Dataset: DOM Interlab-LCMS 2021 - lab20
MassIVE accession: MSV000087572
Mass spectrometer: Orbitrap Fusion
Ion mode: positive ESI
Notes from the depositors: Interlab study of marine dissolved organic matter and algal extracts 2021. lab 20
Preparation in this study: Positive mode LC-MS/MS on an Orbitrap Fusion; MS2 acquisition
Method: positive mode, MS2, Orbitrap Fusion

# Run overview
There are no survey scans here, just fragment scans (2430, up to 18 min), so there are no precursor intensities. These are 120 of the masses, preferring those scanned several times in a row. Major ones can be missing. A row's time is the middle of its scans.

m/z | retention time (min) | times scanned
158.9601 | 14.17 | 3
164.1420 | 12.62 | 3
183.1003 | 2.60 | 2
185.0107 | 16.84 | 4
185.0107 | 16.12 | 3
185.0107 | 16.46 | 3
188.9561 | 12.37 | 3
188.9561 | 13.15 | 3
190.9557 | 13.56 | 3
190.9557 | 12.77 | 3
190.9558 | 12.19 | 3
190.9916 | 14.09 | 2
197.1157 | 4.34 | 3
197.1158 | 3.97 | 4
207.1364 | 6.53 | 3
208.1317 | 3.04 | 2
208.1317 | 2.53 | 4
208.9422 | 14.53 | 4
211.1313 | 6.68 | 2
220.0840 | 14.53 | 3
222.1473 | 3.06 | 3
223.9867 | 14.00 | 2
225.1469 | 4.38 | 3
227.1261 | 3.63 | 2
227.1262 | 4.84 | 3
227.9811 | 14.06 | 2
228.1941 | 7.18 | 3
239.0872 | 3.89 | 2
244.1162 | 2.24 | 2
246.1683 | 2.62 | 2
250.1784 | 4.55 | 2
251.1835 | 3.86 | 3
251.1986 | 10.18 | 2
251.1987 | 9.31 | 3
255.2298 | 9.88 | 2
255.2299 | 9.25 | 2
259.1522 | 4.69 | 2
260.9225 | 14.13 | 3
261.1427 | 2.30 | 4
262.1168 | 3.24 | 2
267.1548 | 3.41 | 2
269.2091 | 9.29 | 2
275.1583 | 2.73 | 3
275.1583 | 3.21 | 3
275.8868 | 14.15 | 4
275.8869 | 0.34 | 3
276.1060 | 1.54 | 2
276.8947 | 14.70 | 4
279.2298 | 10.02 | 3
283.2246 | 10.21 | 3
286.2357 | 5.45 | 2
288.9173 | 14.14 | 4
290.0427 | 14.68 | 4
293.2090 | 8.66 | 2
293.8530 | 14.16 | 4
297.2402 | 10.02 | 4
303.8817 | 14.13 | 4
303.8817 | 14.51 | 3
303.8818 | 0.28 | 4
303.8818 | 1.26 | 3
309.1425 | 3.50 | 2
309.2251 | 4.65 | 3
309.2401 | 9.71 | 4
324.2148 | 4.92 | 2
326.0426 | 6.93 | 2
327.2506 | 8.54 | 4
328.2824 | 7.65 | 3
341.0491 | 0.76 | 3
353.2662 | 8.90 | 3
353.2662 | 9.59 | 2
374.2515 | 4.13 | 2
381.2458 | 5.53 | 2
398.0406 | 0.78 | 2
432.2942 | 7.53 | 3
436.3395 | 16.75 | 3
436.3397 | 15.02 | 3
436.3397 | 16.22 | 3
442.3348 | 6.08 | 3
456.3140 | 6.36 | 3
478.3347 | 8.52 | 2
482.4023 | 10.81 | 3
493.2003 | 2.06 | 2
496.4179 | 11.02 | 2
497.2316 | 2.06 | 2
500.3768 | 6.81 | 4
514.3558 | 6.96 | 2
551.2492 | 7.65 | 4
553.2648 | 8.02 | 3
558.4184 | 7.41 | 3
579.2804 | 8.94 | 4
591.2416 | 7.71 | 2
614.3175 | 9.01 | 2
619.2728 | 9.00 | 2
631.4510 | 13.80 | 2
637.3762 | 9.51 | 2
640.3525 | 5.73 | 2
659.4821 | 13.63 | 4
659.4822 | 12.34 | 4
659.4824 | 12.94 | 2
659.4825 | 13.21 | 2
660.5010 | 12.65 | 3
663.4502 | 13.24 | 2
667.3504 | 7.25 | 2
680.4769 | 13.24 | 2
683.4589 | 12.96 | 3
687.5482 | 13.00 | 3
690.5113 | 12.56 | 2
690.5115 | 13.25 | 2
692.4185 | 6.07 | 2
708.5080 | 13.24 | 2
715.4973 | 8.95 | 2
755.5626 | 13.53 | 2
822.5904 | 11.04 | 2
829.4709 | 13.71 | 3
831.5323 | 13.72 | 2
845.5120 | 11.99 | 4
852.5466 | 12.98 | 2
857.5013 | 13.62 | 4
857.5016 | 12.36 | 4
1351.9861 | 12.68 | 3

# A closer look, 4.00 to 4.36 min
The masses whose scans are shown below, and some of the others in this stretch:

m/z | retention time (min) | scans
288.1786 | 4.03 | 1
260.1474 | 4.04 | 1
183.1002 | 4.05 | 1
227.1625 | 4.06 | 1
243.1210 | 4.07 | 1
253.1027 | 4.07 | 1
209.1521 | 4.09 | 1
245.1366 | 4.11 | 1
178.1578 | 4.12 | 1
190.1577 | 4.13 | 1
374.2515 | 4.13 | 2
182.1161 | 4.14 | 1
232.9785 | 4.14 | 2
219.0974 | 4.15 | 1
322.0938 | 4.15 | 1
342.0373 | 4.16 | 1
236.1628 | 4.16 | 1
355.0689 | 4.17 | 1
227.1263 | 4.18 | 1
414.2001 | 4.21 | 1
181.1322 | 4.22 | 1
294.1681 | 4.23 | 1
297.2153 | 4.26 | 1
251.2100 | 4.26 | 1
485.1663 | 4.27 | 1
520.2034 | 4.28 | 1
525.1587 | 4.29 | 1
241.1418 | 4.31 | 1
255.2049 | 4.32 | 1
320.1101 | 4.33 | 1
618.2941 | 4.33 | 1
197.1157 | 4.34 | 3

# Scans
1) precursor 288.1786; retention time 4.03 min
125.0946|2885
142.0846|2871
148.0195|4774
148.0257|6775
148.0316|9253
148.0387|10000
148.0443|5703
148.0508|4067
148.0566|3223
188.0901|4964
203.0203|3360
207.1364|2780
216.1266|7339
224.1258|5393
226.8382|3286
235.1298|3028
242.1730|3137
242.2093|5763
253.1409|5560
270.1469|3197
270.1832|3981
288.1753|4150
Tentative composition C14H26NO5+. The call may need more than this one scan.

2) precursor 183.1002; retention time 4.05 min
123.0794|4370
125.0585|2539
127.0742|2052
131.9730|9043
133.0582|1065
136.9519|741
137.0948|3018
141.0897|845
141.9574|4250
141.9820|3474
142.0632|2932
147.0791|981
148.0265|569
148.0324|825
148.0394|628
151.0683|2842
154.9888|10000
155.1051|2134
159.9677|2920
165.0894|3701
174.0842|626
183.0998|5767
Ion formula C10H15O3+; adduct and structure open. Some main peaks are unassigned, so the spectrum may be mixed.

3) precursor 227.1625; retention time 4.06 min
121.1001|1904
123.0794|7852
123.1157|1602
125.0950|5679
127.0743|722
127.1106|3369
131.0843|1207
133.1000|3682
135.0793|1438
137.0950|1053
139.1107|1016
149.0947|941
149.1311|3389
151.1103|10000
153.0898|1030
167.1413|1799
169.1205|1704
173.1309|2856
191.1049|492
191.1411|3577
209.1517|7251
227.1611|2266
Ion formula C13H23O3+; adduct and structure open. (p = 1.00).
Peaks: 227.1611 C13H23O3+ (precursor) | 209.1517 C13H21O2+ loss of H2O | 191.1411 C13H19O+ loss of 2 H2O | 173.1309 C13H17+ loss of 3 H2O | 169.1205 C10H17O2+ loss of C3H6O | 167.1413 C11H19O+ loss of C2H4O2 | 153.0898 C9H13O2+ loss of C4H10O | 151.1103 C10H15O+ loss of C3H8O2 | 149.1311 C11H17+ loss of C2H6O3 | 149.0947 C10H13O+ | 139.1107 C9H15O+ loss of C4H8O2 | 137.0950 C9H13O+ loss of C4H10O2 | 133.1000 C10H13+ | 131.0843 C10H11+ | 127.1106 C8H15O+ | 127.0743 C7H11O2+ | 125.0950 C8H13O+ | 123.1157 C9H15+ | 123.0794 C8H11O+ | 121.1001 C9H13+

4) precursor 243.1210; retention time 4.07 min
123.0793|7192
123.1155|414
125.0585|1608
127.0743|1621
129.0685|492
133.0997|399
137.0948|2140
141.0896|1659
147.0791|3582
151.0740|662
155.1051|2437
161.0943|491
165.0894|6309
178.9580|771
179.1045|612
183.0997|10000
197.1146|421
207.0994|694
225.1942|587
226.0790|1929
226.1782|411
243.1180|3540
C12H19O5+; most likely C12H18O5 as [M+H]+. No structure assigned. (p = 0.83).
Peaks: 243.1180 C12H19O5+ (precursor) | 207.0994 C12H15O3+ loss of 2 H2O | 197.1146 C11H17O3+ loss of CH2O2 | 183.0997 C10H15O3+ loss of C2H4O2 | 179.1045 C11H15O2+ loss of CH2O2 + H2O | 165.0894 C10H13O2+ loss of C2H6O3 | 161.0943 C11H13O+ | 155.1051 C9H15O2+ loss of C3H4O3 | 151.0740 C9H11O2+ loss of C3H8O3 | 147.0791 C10H11O+ | 141.0896 C8H13O2+ | 137.0948 C9H13O+ | 129.0685 C10H9+ | 127.0743 C7H11O2+ | 125.0585 C7H9O2+ | 123.1155 C9H15+ | 123.0793 C8H11O+

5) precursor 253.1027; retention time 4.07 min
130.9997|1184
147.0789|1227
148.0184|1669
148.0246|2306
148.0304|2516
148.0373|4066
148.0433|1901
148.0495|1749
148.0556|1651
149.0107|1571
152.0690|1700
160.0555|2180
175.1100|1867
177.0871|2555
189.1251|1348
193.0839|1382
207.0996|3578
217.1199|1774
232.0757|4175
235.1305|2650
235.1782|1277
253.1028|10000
Tentative composition C11H18NaO5+. Another ion of the same compound would help confirm this.

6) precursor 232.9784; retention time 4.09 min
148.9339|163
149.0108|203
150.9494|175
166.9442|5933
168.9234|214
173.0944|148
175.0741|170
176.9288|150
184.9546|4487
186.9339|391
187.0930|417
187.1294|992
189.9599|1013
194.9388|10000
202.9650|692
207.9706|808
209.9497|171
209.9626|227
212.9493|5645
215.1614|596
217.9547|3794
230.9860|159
Reads as inorganic or metal-containing ion. (p = 0.80)

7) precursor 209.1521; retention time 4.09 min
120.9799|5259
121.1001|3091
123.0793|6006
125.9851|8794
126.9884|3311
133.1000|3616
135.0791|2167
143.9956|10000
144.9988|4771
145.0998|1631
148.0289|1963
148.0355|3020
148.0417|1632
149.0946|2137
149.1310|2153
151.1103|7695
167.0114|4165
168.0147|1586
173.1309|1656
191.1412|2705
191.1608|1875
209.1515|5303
Ion formula C13H21O2+; adduct and structure open.

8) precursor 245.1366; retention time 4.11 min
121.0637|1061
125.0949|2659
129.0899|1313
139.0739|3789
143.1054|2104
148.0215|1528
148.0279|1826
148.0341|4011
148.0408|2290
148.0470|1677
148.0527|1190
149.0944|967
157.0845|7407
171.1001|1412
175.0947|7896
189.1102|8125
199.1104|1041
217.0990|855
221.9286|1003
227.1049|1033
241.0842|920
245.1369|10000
Tentative composition C12H21O5+. (p = 0.57).
Peaks: 245.1369 C12H21O5+ (precursor) | 189.1102 C9H17O4+ loss of C3H4O | 175.0947 C8H15O4+ loss of C4H6O | 171.1001 C9H15O3+ loss of C3H6O2 | 157.0845 C8H13O3+ loss of C4H8O2 | 149.0944 C10H13O+ | 143.1054 C8H15O2+ | 139.0739 C8H11O2+ | 129.0899 C7H13O2+ | 125.0949 C8H13O+ | 121.0637 C8H9O+

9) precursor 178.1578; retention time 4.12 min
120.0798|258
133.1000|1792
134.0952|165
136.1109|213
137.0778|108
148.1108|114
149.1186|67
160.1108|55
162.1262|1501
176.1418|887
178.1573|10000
Ion formula C12H20N+; adduct and structure open. (p = 1.00). Likely class: Benzene and substituted derivatives.
Peaks: 178.1573 C12H20N+ (precursor) | 162.1262 C11H16N+ loss of CH4 | 148.1108 C10H14N+ loss of C2H6 | 136.1109 C9H14N+ loss of C3H6 | 134.0952 C9H12N+ loss of C3H8 | 133.1000 C10H13+ loss of C2H7N | 120.0798 C8H10N+ loss of C4H10

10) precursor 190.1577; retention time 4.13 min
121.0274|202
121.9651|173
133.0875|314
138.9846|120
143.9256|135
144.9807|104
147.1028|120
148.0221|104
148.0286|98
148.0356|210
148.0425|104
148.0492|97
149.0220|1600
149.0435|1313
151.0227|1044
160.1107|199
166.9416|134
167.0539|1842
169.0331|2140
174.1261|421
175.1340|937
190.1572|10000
Reads as siloxane background ion. (p = 0.95)

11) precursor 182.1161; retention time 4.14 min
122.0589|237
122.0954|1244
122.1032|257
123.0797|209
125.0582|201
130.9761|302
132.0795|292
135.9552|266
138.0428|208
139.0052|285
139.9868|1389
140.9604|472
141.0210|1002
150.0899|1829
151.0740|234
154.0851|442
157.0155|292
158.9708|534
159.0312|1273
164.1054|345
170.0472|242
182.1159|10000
Tentative composition C10H16NO2+.

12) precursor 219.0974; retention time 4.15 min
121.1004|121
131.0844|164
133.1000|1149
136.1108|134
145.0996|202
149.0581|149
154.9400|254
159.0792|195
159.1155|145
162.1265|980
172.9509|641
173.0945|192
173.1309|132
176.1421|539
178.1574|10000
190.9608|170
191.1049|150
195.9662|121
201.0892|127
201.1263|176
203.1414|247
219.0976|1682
Ion formula C11H16NaO3+; adduct and structure open. Another ion of the same compound would help confirm this. Some main peaks are unassigned, so the spectrum may be mixed.

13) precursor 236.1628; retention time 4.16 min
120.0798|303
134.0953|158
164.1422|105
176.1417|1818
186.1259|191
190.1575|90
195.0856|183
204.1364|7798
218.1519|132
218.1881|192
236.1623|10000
C14H22NO2+; most likely C14H21NO2 as [M+H]+. No structure assigned. (p = 0.97).
Peaks: 236.1623 C14H22NO2+ (precursor) | 204.1364 C13H18NO+ loss of CH4O | 176.1417 C12H18N+ loss of C2H4O2

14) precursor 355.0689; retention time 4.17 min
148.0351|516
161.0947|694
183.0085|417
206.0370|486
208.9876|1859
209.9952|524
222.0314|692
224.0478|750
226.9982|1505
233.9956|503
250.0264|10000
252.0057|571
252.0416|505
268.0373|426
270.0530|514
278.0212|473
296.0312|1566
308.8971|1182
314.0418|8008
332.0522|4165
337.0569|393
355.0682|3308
Likely iron adduct ion: FeC14H21NO6+. (p = 0.56)

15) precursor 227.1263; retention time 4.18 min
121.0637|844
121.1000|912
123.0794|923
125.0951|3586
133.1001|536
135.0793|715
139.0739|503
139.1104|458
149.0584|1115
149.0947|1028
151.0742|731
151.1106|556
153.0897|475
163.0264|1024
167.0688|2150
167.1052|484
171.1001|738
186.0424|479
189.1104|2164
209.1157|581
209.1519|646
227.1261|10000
C12H19O4+; most likely C12H18O4 as [M+H]+. No structure assigned. (p = 0.83).
Peaks: 227.1261 C12H19O4+ (precursor) | 209.1157 C12H17O3+ loss of H2O | 189.1104 C9H17O4+ loss of C3H2 | 171.1001 C9H15O3+ loss of C3H4O | 167.1052 C10H15O2+ loss of C2H4O2 | 167.0688 C9H11O3+ loss of C3H8O | 153.0897 C9H13O2+ loss of C3H6O2 | 151.1106 C10H15O+ loss of C2H4O3 | 151.0742 C9H11O2+ loss of C3H8O2 | 149.0947 C10H13O+ loss of C2H6O3 | 149.0584 C9H9O2+ | 139.1104 C9H15O+ loss of C3H4O3 | 139.0739 C8H11O2+ loss of C4H8O2 | 135.0793 C9H11O+ loss of C3H8O3 | 133.1001 C10H13+ loss of C2H6O4 | 125.0951 C8H13O+ | 123.0794 C8H11O+ | 121.1000 C9H13+ | 121.0637 C8H9O+

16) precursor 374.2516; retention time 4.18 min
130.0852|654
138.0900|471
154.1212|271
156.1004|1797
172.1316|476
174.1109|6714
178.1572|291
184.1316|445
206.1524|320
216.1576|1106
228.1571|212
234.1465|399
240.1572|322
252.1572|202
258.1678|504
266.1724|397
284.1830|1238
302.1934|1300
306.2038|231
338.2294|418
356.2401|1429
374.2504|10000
C19H36NO6+; most likely C19H35NO6 as [M+H]+. No structure assigned. (p = 0.79).
Peaks: 374.2504 C19H36NO6+ (precursor) | 356.2401 C19H34NO5+ loss of H2O | 338.2294 C19H32NO4+ loss of 2 H2O | 302.1934 C15H28NO5+ loss of C4H8O | 284.1830 C15H26NO4+ loss of C4H10O2 | 258.1678 C13H24NO4+ | 240.1572 C13H22NO3+ | 216.1576 C11H22NO3+ | 184.1316 C10H18NO2+ | 178.1572 C12H20N+ | 174.1109 C8H16NO3+ | 172.1316 C9H18NO2+ | 156.1004 C8H14NO2+ | 154.1212 C9H16NO+ | 138.0900 C8H12NO+ | 130.0852 C6H12NO2+

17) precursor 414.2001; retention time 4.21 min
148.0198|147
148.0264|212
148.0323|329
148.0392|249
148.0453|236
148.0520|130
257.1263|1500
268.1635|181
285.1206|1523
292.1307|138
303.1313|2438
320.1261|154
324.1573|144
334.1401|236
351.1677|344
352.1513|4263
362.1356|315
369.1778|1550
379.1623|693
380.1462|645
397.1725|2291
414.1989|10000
Ion formula C22H28N3O5+; adduct and structure open. (p = 0.99).
Peaks: 414.1989 C22H28N3O5+ (precursor) | 397.1725 C22H25N2O5+ loss of NH3 | 379.1623 C22H23N2O4+ loss of H2O + NH3 | 369.1778 C21H25N2O4+ loss of CH3NO | 352.1513 C21H22NO4+ loss of CH6N2O | 351.1677 C21H23N2O3+ loss of CH5NO2 | 334.1401 C21H20NO3+ | 303.1313 C16H19N2O4+ | 285.1206 C16H17N2O3+ | 268.1635 C13H22N3O3+ | 257.1263 C15H17N2O2+

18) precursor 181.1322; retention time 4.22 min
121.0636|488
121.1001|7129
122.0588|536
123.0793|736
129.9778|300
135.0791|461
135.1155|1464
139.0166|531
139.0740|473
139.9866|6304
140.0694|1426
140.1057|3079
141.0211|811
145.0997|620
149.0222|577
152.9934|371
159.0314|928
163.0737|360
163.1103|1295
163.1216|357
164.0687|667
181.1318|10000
Tentative composition C10H17N2O+.

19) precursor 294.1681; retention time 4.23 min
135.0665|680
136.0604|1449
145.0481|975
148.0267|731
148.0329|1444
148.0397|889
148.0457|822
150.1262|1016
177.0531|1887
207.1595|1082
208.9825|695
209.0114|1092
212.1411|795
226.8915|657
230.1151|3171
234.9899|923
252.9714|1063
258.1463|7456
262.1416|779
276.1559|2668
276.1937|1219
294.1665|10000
Tentative composition C16H24NO4+. (p = 0.81).
Peaks: 294.1665 C16H24NO4+ (precursor) | 276.1559 C16H22NO3+ loss of H2O | 262.1416 C15H20NO3+ loss of CH4O | 258.1463 C16H20NO2+ loss of 2 H2O | 230.1151 C14H16NO2+ | 212.1411 C15H18N+ | 207.1595 C13H21NO+• | 177.0531 C10H9O3+ | 150.1262 C10H16N+ | 145.0481 C6H9O4+

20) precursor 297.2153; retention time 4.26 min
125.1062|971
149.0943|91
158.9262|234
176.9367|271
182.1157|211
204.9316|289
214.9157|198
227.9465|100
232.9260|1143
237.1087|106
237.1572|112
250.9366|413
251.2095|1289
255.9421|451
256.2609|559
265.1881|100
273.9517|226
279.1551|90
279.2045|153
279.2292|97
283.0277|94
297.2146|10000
Neutral losses: H2O to 279.2045, CH2O2 to 251.2095. By mass alone: 149.0943 C10H13O+, 125.1062 C7H13N2+. No confident formula. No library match.

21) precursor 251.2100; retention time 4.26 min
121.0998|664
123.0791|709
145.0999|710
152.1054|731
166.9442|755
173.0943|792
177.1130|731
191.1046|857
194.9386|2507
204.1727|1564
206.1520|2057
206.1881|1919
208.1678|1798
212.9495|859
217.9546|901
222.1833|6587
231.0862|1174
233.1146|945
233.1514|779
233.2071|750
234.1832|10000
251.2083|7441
Tentative composition C15H27N2O+. (p = 0.84).
Peaks: 251.2083 C15H27N2O+ (precursor) | 234.1832 C15H24NO+ loss of NH3 | 222.1833 C14H24NO+ loss of CH3N | 208.1678 C13H22NO+ loss of C2H5N | 206.1881 C14H24N+ loss of CH3NO | 206.1520 C13H20NO+ loss of C2H7N | 204.1727 C14H22N+ loss of CH5NO | 152.1054 C9H14NO+ loss of C6H13N | 123.0791 C8H11O+ | 121.0998 C9H13+

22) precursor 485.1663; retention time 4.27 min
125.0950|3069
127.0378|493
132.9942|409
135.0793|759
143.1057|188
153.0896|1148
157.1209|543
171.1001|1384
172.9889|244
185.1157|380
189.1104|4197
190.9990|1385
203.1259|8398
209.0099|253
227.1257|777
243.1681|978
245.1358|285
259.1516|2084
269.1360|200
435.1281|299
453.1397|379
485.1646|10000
By mass alone: 171.1001 C9H15O3+, 157.1209 C9H17O2+, 153.0896 C9H13O2+, 135.0793 C9H11O+, 127.0378 C6H7O3+, 125.0950 C8H13O+. Formula candidates: C20H29N4O8S+ 0.31. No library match.

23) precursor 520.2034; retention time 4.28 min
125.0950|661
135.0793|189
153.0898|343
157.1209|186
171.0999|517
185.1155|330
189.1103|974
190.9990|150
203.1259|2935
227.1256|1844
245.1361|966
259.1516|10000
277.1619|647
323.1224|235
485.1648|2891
C19H38NO13S+; most likely C19H34O13S as [M+NH4]+. No structure assigned. (p = 0.86). Likely class: Glycerolipids.
Structure candidates for C19H34O13S [M+NH4]+, most likely first: COC(=O)CCCCCCCC(=O)OCC(O)COC1OC(CS(=O)(=O)O)C(O)C(O)C1O (in silico), p=0.15 | COC(=O)CCCCCCCC(=O)OCC(CO)OC1OC(CS(=O)(=O)O)C(O)C(O)C1O (in silico), p=0.03 | none of these, p=0.82
Peaks: 485.1648 C19H33O12S+ loss of H2O + NH3 | 277.1619 C13H25O6+ | 259.1516 C13H23O5+ | 245.1361 C12H21O5+ | 227.1256 C12H19O4+ | 203.1259 C10H19O4+ | 189.1103 C9H17O4+ | 171.0999 C9H15O3+ | 125.0950 C8H13O+

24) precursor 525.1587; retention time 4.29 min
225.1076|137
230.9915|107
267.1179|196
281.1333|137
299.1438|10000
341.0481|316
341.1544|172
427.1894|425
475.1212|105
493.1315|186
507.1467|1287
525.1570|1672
Elutes with scan 23, and together they fit one molecule, C19H34O13S, as [M+NH4]+ there and [M+Na]+ here. That would make the ion C19H34NaO13S+.
Peaks: 525.1570 C19H34NaO13S+ (precursor) | 507.1467 C19H32NaO12S+ loss of H2O | 427.1894 C19H32NaO9+ loss of H2O4S | 299.1438 C13H24NaO6+

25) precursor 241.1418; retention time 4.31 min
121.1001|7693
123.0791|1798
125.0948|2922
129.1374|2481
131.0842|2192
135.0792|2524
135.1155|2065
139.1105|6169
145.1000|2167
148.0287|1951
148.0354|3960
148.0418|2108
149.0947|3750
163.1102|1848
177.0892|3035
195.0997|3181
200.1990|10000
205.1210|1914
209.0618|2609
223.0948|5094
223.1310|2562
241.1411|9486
Ion formula C13H21O4+; adduct and structure open. (p = 0.92).
Peaks: 241.1411 C13H21O4+ (precursor) | 223.1310 C13H19O3+ loss of H2O | 205.1210 C13H17O2+ loss of 2 H2O | 195.0997 C11H15O3+ loss of C2H6O | 177.0892 C11H13O2+ | 163.1102 C11H15O+ loss of C2H6O3 | 149.0947 C10H13O+ loss of C3H8O3 | 145.1000 C11H13+ | 139.1105 C9H15O+ | 135.1155 C10H15+ | 135.0792 C9H11O+ | 131.0842 C10H11+ | 125.0948 C8H13O+ | 123.0791 C8H11O+ | 121.1001 C9H13+

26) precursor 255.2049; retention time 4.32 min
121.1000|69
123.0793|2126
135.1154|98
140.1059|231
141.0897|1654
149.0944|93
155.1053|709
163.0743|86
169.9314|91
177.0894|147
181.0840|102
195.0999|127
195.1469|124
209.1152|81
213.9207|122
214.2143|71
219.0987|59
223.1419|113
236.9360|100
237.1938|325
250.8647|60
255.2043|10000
Tentative composition C14H27N2O2+. (p = 0.60).
Peaks: 255.2043 C14H27N2O2+ (precursor) | 237.1938 C14H25N2O+ loss of H2O | 195.1469 C11H19N2O+ loss of C3H8O | 155.1053 C9H15O2+ | 141.0897 C8H13O2+ | 140.1059 C8H14NO+ | 135.1154 C10H15+ | 123.0793 C8H11O+

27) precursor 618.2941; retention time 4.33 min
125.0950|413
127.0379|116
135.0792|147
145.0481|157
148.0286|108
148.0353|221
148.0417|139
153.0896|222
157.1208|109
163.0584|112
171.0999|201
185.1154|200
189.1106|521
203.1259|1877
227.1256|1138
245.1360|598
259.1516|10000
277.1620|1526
C25H48NO16+; most likely C25H44O16 as [M+NH4]+. No structure assigned. (p = 0.99). Likely class: Glycerolipids.
Structure candidates for C25H44O16 [M+NH4]+, most likely first: COC(=O)CCCCCCCC(=O)OCC(COC1OC(CO)C(O)C(O)C1O)OC1OC(CO)C(O)C(O)C1O (in silico), p=0.09 | COC(=O)CCCCCCCC(=O)OCC(O)COC1OC(COC2OC(CO)C(O)C(O)C2O)C(O)C(O)C1O (in silico), p=0.03 | none of these, p=0.88
Peaks: 277.1620 C13H25O6+ | 259.1516 C13H23O5+ | 245.1360 C12H21O5+ | 227.1256 C12H19O4+ | 203.1259 C10H19O4+ | 189.1106 C9H17O4+ | 125.0950 C8H13O+

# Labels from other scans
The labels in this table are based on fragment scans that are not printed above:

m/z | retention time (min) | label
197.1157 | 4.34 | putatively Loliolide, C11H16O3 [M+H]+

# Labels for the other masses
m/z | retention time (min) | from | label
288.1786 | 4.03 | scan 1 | tentatively C14H26NO5+
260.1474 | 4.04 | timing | probably [M+NH4]+ of the molecule that gives 243.1210 (C12H18O5)
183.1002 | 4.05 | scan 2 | probably C10H15O3+ (the spectrum may be mixed)
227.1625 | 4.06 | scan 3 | C13H23O3+
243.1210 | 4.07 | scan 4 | probably C12H18O5 [M+H]+
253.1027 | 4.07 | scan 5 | tentatively C11H18NaO5+
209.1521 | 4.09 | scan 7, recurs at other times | probably C13H21O2+ (perhaps background, or a peak's tail)
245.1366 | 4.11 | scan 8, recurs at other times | tentatively C12H21O5+ (perhaps background, or a peak's tail)
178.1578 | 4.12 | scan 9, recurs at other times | C12H20N+ (perhaps background, or a peak's tail)
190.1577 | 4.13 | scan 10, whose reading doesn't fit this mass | unassigned
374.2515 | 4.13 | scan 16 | probably C19H35NO6 [M+H]+
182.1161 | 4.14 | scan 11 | tentatively C10H16NO2+
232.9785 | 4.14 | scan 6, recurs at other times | probably an inorganic or metal-containing ion (perhaps background, or a peak's tail)
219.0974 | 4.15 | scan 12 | probably C11H16NaO3+ (the spectrum may be mixed)
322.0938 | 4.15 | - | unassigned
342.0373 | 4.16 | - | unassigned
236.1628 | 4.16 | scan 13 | probably C14H21NO2 [M+H]+
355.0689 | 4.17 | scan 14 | probably an iron adduct ion
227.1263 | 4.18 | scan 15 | probably C12H18O4 [M+H]+
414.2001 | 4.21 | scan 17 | C22H28N3O5+
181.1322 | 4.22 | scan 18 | tentatively C10H17N2O+
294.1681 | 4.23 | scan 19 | tentatively C16H24NO4+
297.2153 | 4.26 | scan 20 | unassigned
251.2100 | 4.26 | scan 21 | tentatively C15H27N2O+
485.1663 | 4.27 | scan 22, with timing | probably [M+H-H2O]+ of the molecule that gives 520.2034 (C19H34O13S)
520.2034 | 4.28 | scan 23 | probably C19H34O13S [M+NH4]+
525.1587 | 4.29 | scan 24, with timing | probably [M+Na]+ of the molecule that gives 520.2034 (C19H34O13S)
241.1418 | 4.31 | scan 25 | C13H21O4+
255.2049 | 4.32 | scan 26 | tentatively C14H27N2O2+
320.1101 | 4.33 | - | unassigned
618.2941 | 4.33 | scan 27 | probably C25H44O16 [M+NH4]+

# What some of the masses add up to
- At 4.07 min, 2 masses probably come from one molecule, C12H18O5: 243.1210 [M+H]+ and 260.1474 [M+NH4]+.
- At 4.28 min, 3 masses probably come from one molecule, C19H34O13S: 520.2034 [M+NH4]+, 525.1587 [M+Na]+ and 485.1663 [M+H-H2O]+.